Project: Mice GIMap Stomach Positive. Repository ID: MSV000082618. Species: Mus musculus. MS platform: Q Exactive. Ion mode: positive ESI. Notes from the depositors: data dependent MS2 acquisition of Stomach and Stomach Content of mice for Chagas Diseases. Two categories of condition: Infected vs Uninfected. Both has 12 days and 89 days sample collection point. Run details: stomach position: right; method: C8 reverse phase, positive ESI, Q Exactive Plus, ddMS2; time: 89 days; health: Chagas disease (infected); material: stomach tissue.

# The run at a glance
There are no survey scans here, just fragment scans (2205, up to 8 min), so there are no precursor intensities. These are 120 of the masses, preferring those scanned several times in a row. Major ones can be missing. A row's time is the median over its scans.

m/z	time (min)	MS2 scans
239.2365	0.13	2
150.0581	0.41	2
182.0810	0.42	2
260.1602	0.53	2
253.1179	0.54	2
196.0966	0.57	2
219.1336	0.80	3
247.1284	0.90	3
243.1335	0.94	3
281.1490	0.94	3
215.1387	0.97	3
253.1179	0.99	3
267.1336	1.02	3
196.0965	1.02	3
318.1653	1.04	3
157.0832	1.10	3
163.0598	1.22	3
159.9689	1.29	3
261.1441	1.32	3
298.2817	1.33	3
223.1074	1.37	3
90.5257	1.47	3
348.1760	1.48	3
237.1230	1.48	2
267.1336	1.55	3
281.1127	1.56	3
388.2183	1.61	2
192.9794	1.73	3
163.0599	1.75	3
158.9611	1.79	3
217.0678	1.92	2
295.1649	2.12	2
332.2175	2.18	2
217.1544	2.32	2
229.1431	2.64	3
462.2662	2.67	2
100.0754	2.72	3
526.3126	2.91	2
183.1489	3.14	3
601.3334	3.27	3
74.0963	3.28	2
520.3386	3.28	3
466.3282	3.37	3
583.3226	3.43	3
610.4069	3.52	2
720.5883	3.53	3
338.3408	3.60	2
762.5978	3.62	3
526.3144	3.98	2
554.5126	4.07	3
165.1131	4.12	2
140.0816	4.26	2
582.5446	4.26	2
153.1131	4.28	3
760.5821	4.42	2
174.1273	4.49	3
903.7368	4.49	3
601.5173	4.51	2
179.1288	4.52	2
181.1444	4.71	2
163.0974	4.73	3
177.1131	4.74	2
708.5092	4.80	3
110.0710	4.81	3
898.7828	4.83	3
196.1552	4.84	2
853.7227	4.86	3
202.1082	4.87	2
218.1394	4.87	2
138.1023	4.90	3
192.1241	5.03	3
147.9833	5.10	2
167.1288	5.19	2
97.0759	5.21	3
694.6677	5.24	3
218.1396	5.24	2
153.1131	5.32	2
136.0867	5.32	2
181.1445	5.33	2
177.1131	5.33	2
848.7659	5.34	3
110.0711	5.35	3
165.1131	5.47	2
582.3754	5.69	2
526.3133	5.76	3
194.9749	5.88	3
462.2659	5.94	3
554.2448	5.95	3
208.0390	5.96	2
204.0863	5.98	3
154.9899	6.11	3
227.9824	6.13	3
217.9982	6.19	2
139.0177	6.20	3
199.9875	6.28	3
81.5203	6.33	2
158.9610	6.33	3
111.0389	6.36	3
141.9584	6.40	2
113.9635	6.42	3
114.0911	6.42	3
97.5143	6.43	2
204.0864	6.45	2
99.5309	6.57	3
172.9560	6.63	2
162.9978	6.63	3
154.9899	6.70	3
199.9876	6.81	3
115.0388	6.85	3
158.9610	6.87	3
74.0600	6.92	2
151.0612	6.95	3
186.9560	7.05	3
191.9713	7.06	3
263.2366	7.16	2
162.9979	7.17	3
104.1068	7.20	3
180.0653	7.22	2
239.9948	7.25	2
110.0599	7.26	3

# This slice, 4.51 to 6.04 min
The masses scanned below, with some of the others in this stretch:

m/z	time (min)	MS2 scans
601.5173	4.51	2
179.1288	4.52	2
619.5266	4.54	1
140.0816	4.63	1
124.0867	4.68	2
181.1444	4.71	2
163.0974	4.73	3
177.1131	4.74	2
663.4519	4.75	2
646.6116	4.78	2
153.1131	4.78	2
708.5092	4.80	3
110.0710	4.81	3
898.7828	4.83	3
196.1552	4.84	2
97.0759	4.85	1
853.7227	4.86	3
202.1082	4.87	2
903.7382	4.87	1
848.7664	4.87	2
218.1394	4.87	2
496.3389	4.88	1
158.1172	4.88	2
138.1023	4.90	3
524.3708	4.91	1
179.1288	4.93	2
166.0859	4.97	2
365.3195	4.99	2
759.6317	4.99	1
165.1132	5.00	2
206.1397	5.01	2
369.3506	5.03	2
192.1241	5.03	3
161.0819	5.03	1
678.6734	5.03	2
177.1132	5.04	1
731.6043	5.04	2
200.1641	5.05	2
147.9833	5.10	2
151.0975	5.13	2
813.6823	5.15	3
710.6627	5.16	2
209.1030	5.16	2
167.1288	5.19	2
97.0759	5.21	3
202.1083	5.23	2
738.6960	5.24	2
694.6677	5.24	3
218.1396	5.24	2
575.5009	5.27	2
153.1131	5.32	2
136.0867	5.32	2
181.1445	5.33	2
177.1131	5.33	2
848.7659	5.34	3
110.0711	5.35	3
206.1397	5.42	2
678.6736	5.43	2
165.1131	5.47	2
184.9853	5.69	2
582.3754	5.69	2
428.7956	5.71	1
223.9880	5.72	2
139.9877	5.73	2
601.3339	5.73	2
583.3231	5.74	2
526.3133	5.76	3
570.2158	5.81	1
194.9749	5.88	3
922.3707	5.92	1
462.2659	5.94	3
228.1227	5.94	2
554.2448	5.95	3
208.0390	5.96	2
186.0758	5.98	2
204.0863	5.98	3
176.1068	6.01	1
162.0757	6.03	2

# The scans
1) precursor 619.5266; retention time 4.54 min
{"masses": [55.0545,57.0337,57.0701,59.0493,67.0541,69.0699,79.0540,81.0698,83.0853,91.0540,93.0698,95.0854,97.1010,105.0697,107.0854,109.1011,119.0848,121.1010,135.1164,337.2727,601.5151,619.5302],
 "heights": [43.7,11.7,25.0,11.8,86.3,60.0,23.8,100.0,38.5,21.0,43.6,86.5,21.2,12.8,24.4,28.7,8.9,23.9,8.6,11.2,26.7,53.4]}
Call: Precursor loses H2O to 601.5151. Ion C39H71O5+, likely [M+H]+ of C39H70O5; structure open. Confidence 0.80.

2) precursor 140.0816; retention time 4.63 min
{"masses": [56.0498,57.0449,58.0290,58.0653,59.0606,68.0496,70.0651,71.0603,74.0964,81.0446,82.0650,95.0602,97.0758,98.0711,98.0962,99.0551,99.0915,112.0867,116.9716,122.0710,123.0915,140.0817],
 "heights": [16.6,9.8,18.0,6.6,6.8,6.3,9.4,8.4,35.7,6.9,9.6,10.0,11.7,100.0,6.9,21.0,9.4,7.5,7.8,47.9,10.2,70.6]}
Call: Precursor loses H2O to 122.0710, C2H2O to 98.0711, HNCO to 97.0758. Ion C6H10N3O+, likely [M+H]+ of C6H9N3O; structure open. Confidence 0.83.

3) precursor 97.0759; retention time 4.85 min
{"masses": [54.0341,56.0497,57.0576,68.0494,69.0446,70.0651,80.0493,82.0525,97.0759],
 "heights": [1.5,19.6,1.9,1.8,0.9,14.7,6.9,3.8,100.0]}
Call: The ion is C5H9N2+. Confidence 1.00.

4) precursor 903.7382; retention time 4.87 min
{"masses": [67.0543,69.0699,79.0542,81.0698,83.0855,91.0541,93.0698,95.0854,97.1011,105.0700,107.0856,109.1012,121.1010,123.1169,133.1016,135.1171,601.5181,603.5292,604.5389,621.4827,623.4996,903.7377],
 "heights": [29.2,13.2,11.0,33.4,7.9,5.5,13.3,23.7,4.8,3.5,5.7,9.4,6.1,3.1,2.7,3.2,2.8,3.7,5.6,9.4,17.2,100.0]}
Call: Ion C57H100NaO6+, likely [M+Na]+ of C57H100O6; structure open. Confidence 0.92. Likely class: Glycerolipids.

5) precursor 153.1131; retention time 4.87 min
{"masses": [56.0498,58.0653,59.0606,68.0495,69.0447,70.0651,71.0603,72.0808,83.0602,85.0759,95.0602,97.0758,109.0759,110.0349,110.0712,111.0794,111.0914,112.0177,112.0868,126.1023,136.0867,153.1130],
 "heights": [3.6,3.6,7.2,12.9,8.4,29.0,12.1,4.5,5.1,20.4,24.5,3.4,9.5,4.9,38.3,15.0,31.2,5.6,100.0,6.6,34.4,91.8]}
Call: The ion is C7H13N4+. Confidence 1.00.

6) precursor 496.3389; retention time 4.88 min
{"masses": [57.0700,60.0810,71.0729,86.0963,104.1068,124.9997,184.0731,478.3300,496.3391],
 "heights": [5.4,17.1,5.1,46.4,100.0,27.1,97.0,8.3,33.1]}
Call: Level 3: LPC 16:0 | C24H50NO7P | [M+H]+. Branching and the place of the chain on the backbone are not determined.

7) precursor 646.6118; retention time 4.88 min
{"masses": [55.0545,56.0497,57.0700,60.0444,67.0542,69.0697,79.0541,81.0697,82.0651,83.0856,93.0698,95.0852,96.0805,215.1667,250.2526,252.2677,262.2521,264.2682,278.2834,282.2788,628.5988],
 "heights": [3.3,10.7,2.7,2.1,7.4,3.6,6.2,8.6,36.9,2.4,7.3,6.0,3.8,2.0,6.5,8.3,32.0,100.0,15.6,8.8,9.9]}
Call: Level 3: Cer 42:3;O2 | C42H79NO3 | [M+H]+.

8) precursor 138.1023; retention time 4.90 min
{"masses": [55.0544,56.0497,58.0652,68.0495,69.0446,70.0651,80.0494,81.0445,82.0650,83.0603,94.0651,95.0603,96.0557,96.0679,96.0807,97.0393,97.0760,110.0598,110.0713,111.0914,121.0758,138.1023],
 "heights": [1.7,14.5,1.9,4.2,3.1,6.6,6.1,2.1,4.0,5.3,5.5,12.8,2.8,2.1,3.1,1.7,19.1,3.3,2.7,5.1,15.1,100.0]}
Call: The ion is C7H12N3+. Confidence 1.00.

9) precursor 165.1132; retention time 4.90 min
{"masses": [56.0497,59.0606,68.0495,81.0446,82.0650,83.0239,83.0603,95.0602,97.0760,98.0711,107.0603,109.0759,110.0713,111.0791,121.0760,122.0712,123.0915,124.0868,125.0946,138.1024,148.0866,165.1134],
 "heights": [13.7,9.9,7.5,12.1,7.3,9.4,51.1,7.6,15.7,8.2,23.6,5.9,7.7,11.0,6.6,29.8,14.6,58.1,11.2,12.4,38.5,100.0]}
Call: The ion is C8H13N4+. Confidence 1.00.

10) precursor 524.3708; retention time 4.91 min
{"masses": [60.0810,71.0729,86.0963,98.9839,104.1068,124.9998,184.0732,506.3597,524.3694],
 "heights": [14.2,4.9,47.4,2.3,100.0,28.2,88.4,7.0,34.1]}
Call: [M+H]+ of LPC 18:0, C26H54NO7P (rule-based lipid annotation).

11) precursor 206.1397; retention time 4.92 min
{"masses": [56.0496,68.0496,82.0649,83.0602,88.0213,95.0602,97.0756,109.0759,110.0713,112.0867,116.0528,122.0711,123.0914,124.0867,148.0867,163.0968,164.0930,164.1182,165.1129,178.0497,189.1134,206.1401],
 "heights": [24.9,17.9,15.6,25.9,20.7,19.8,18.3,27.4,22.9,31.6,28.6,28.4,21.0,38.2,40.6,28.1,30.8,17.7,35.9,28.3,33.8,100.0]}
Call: Ion formula probably C10H16N5+. Confidence 0.69.

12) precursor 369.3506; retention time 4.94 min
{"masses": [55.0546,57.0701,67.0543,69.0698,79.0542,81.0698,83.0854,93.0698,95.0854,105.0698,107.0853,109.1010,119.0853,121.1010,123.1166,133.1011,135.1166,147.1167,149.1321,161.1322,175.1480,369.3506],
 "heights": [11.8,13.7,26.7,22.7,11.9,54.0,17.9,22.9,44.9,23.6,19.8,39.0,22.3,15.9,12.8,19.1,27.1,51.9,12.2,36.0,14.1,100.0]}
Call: The ion is C27H45+. Confidence 1.00. Likely class: Steroids and steroid derivatives.

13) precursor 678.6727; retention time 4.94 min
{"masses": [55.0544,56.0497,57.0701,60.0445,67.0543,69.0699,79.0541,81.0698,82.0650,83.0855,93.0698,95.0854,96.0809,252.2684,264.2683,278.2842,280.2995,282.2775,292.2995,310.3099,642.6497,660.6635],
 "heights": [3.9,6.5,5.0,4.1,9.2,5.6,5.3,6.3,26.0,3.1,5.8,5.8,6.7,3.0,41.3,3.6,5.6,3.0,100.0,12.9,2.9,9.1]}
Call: ceramide; Cer 44:1;O2; C44H87NO3; [M+H]+. Only the total of carbons and double bonds is known.

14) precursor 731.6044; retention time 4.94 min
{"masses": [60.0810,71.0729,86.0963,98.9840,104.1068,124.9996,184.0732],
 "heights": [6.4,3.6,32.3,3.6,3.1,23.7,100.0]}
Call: sphingomyelin; SM 36:1;O2; C41H83N2O6P; [M+H]+. Sum composition; the individual chains are not resolved.

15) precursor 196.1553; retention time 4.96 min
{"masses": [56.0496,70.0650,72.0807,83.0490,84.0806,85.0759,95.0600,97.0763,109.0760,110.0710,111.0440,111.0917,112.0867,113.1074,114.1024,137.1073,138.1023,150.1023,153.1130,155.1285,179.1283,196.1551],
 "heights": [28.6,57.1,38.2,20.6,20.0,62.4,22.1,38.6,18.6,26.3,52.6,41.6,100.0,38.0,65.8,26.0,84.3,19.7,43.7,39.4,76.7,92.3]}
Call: The ion is C9H18N5+. Confidence 0.98.

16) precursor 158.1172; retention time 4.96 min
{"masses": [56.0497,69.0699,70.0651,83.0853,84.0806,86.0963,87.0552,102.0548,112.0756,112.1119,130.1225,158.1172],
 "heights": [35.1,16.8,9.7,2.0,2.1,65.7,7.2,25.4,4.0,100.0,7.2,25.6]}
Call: Ion C8H16NO2+, likely [M+H]+ of C8H15NO2; structure open. Confidence 0.88.
Ranked candidates for C8H15NO2 [M+H]+:
- 2-(ethenylamino)-4-methylpentanoic acid, C=CNC(CC(C)C)C(=O)O: 13%
- 2-methyl-4-(2-methylpropyl)-1,3-oxazolidin-5-one, CC(C)CC1NC(C)OC1=O: 4%
- none of these: 83%

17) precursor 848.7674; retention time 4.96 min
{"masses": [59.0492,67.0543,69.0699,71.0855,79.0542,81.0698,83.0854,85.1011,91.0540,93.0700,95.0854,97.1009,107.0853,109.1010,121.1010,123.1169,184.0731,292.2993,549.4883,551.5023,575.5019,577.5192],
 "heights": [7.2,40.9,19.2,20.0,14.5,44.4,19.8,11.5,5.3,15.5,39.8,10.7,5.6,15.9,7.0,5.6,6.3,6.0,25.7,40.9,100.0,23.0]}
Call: [M+NH4]+ of TG 50:2, C53H98O6 (rule-based lipid annotation).

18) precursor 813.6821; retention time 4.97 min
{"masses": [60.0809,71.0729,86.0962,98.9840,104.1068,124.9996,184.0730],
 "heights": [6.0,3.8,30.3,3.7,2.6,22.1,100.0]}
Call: Level 3: SM 42:2;O2 | C47H93N2O6P | [M+H]+. Only the total of carbons and double bonds is known.

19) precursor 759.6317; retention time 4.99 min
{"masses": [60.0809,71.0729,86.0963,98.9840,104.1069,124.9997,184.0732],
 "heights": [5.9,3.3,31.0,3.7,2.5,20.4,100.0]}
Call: [M+H]+ of SM 38:1;O2, C43H87N2O6P. Confidence 0.95.

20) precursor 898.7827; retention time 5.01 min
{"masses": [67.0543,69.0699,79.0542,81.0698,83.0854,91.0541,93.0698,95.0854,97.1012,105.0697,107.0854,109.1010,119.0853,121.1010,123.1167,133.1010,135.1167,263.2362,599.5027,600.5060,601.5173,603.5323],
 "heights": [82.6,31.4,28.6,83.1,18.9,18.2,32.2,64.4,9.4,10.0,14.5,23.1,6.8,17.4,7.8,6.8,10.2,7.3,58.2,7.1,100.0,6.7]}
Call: Comes out with scan 4, and together they fit one molecule, C57H100O6, as [M+Na]+ there and [M+NH4]+ here. [M+NH4]+ of TG 54:5, C57H100O6 (rule-based lipid annotation).

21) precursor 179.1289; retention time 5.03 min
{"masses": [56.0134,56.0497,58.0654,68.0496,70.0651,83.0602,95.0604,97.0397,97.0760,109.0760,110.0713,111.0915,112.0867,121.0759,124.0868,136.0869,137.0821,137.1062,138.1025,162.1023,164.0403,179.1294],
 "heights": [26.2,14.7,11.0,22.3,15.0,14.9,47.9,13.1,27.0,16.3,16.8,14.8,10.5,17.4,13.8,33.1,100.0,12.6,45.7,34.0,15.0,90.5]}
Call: The ion is C9H15N4+. Confidence 0.99.

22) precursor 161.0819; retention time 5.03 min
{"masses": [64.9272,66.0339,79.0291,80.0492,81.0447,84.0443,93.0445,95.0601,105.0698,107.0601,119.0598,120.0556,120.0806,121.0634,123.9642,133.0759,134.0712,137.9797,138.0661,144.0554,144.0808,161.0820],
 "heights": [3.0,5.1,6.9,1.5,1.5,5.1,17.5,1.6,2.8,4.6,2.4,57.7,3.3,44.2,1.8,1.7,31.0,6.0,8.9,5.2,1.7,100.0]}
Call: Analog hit: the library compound | CCc1noc(C2CN=CNC2)n1 | [M+H-H2O]+ | delta -2.0157 | -H2. 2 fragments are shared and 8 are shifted. Ion formula C8H9N4+. The formula is firmer than the structure.

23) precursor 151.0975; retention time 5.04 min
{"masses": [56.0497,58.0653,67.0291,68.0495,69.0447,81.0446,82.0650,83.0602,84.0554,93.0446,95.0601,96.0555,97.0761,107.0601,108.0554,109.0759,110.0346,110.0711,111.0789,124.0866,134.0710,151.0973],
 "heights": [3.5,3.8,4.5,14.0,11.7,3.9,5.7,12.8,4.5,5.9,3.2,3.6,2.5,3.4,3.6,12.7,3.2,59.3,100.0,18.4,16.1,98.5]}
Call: The ion is C7H11N4+. Confidence 0.99.

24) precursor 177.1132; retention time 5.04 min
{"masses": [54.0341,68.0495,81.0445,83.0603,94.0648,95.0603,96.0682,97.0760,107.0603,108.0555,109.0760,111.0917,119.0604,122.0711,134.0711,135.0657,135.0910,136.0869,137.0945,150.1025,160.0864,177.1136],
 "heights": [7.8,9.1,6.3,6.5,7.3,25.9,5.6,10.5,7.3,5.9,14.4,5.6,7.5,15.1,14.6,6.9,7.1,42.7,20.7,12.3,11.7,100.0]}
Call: The ion is C9H13N4+. Confidence 1.00.

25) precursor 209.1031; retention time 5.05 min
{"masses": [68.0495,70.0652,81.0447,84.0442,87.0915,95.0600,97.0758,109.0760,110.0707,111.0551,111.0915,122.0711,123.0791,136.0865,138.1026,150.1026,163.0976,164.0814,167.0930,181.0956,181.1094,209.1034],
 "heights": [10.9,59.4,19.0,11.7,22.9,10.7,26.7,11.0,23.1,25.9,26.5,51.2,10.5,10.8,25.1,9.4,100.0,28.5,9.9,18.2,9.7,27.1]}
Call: The ion is C9H13N4O2+. Confidence 0.99.
Ranked candidates for C9H14N4O3 [M+H-H2O]+:
- Carnosine, NCCC(=O)NC(Cc1cnc[nH]1)C(=O)O: 22%
- none of these: 78%

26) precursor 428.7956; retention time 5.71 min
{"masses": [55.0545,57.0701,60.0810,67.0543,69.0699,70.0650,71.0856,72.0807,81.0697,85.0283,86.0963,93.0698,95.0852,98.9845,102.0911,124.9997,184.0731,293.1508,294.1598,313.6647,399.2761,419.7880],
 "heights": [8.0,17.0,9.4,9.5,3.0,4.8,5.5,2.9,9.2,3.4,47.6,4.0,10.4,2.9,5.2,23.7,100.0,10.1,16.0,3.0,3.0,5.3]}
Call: Small ions: 95.0852 C7H11+, 86.0963 C5H12N+, 67.0543 C5H7+, 60.0810 C3H10N+, 57.0701 C4H9+.

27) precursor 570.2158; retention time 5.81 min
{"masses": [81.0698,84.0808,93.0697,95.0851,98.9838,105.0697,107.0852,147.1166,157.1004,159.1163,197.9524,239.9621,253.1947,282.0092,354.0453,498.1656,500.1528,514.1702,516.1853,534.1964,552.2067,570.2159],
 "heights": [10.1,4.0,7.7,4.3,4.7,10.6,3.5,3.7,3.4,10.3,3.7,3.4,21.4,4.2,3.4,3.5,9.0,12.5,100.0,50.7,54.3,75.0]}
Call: Precursor loses H2O to 552.2067, 2 H2O to 534.1964, 3 H2O to 516.1853. Small ions: 159.1163 C12H15+, 105.0697 C8H9+, 93.0697 C7H9+, 81.0698 C6H9+. Candidate ion formulas, none certain: C26H36NO13+, score 0.79.

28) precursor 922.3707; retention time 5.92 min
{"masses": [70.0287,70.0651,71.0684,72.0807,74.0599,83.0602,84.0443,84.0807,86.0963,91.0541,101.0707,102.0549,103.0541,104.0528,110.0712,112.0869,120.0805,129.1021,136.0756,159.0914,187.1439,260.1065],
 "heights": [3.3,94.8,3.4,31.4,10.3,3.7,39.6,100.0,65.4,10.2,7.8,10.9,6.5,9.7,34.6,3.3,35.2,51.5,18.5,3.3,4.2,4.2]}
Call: Small ions: 129.1021 C6H13N2O+, 86.0963 C5H12N+, 84.0807 C5H10N+, 84.0443 C4H6NO+, 70.0651 C4H8N+.

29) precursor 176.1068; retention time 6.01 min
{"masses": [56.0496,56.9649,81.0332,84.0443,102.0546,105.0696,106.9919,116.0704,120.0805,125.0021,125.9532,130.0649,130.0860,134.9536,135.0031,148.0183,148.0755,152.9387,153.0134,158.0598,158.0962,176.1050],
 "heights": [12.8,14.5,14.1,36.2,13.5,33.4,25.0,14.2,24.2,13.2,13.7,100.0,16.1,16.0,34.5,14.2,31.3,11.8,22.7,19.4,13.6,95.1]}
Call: Precursor loses H2O to 158.0962, C2H4 to 148.0755, C2H6O to 130.0649. Small ions: 130.0649 C9H8N+, 120.0805 C8H10N+, 105.0696 C8H9+, 84.0443 C4H6NO+, 81.0332 C5H5O+.

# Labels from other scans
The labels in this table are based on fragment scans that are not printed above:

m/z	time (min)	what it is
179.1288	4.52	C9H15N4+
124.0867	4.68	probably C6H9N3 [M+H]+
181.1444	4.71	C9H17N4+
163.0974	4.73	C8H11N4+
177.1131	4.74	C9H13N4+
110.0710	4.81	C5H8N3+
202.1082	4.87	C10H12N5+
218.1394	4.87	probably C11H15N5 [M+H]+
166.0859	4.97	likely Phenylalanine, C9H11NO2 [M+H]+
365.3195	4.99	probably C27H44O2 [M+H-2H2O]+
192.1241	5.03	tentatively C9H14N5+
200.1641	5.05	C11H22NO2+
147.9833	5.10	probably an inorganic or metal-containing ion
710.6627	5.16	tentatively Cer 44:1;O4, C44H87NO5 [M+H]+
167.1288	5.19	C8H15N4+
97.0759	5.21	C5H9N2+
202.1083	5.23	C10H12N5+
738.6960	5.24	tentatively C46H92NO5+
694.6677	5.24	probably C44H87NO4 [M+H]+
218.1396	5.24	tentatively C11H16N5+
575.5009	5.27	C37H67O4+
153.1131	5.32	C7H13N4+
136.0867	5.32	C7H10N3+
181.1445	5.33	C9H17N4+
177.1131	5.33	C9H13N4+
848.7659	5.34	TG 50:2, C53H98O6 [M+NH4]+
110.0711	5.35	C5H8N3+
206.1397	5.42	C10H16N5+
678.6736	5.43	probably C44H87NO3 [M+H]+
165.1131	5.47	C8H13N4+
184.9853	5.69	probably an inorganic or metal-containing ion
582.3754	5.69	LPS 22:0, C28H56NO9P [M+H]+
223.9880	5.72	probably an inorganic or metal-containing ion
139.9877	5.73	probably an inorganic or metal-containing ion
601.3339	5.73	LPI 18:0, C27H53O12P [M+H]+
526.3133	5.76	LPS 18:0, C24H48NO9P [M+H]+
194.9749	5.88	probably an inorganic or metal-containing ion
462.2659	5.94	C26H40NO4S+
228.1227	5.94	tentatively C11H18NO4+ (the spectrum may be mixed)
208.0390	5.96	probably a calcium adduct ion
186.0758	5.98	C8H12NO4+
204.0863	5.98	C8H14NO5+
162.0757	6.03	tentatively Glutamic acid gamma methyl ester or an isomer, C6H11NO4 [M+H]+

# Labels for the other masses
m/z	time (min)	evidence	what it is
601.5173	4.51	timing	probably [M+H-H2O]+ of the molecule that gives 619.5266 (C39H70O5)
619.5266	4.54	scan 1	probably C39H70O5 [M+H]+
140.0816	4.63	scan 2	probably C6H9N3O [M+H]+
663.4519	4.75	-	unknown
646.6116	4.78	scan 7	Cer 42:3;O2, C42H79NO3 [M+H]+
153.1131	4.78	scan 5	C7H13N4+
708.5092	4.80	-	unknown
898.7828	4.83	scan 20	TG 54:5, C57H100O6 [M+NH4]+
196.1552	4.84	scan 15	C9H18N5+
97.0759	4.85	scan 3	C5H9N2+
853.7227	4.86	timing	probably [M+Na]+ of the molecule that gives 848.7664 (TG 50:2)
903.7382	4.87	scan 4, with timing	probably [M+Na]+ of the molecule that gives 898.7828 (TG 54:5)
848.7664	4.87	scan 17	TG 50:2, C53H98O6 [M+NH4]+
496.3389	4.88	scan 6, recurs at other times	LPC 16:0, C24H50NO7P [M+H]+ (perhaps background, or a peak's tail)
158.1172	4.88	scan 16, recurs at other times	probably C8H15NO2 [M+H]+ (perhaps background, or a peak's tail)
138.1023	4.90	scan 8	C7H12N3+
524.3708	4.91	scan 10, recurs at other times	LPC 18:0, C26H54NO7P [M+H]+ (perhaps background, or a peak's tail)
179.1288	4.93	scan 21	C9H15N4+
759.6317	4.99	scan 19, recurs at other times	SM 38:1;O2, C43H87N2O6P [M+H]+ (perhaps background, or a peak's tail)
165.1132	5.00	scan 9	C8H13N4+
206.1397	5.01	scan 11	tentatively C10H16N5+
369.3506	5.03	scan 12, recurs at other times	C27H45+ (perhaps background, or a peak's tail)
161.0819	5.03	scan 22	C8H9N4+
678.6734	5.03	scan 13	Cer 44:1;O2, C44H87NO3 [M+H]+
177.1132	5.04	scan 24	C9H13N4+
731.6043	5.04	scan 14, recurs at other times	SM 36:1;O2, C41H83N2O6P [M+H]+ (perhaps background, or a peak's tail)
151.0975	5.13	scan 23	C7H11N4+
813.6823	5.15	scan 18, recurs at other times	SM 42:2;O2, C47H93N2O6P [M+H]+ (perhaps background, or a peak's tail)
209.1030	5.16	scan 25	C9H13N4O2+
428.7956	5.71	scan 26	unknown
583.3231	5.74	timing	probably [M+H-H2O]+ of the molecule that gives 601.3339 (LPI 18:0)
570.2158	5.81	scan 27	unknown
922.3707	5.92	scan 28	unknown
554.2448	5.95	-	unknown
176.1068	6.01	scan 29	unknown

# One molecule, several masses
- At 4.54 min, 2 masses probably come from one molecule, C39H70O5: 619.5266 [M+H]+ and 601.5173 [M+H-H2O]+.
- At 4.83 min, 2 masses probably come from one molecule, TG 54:5 (C57H100O6): 898.7828 [M+NH4]+ and 903.7382 [M+Na]+.
- At 4.87 min, 2 masses probably come from one molecule, TG 50:2 (C53H98O6): 848.7664 [M+NH4]+ and 853.7227 [M+Na]+.
- At 5.73 min, 2 masses probably come from one molecule, LPI 18:0 (C27H53O12P): 601.3339 [M+H]+ and 583.3231 [M+H-H2O]+.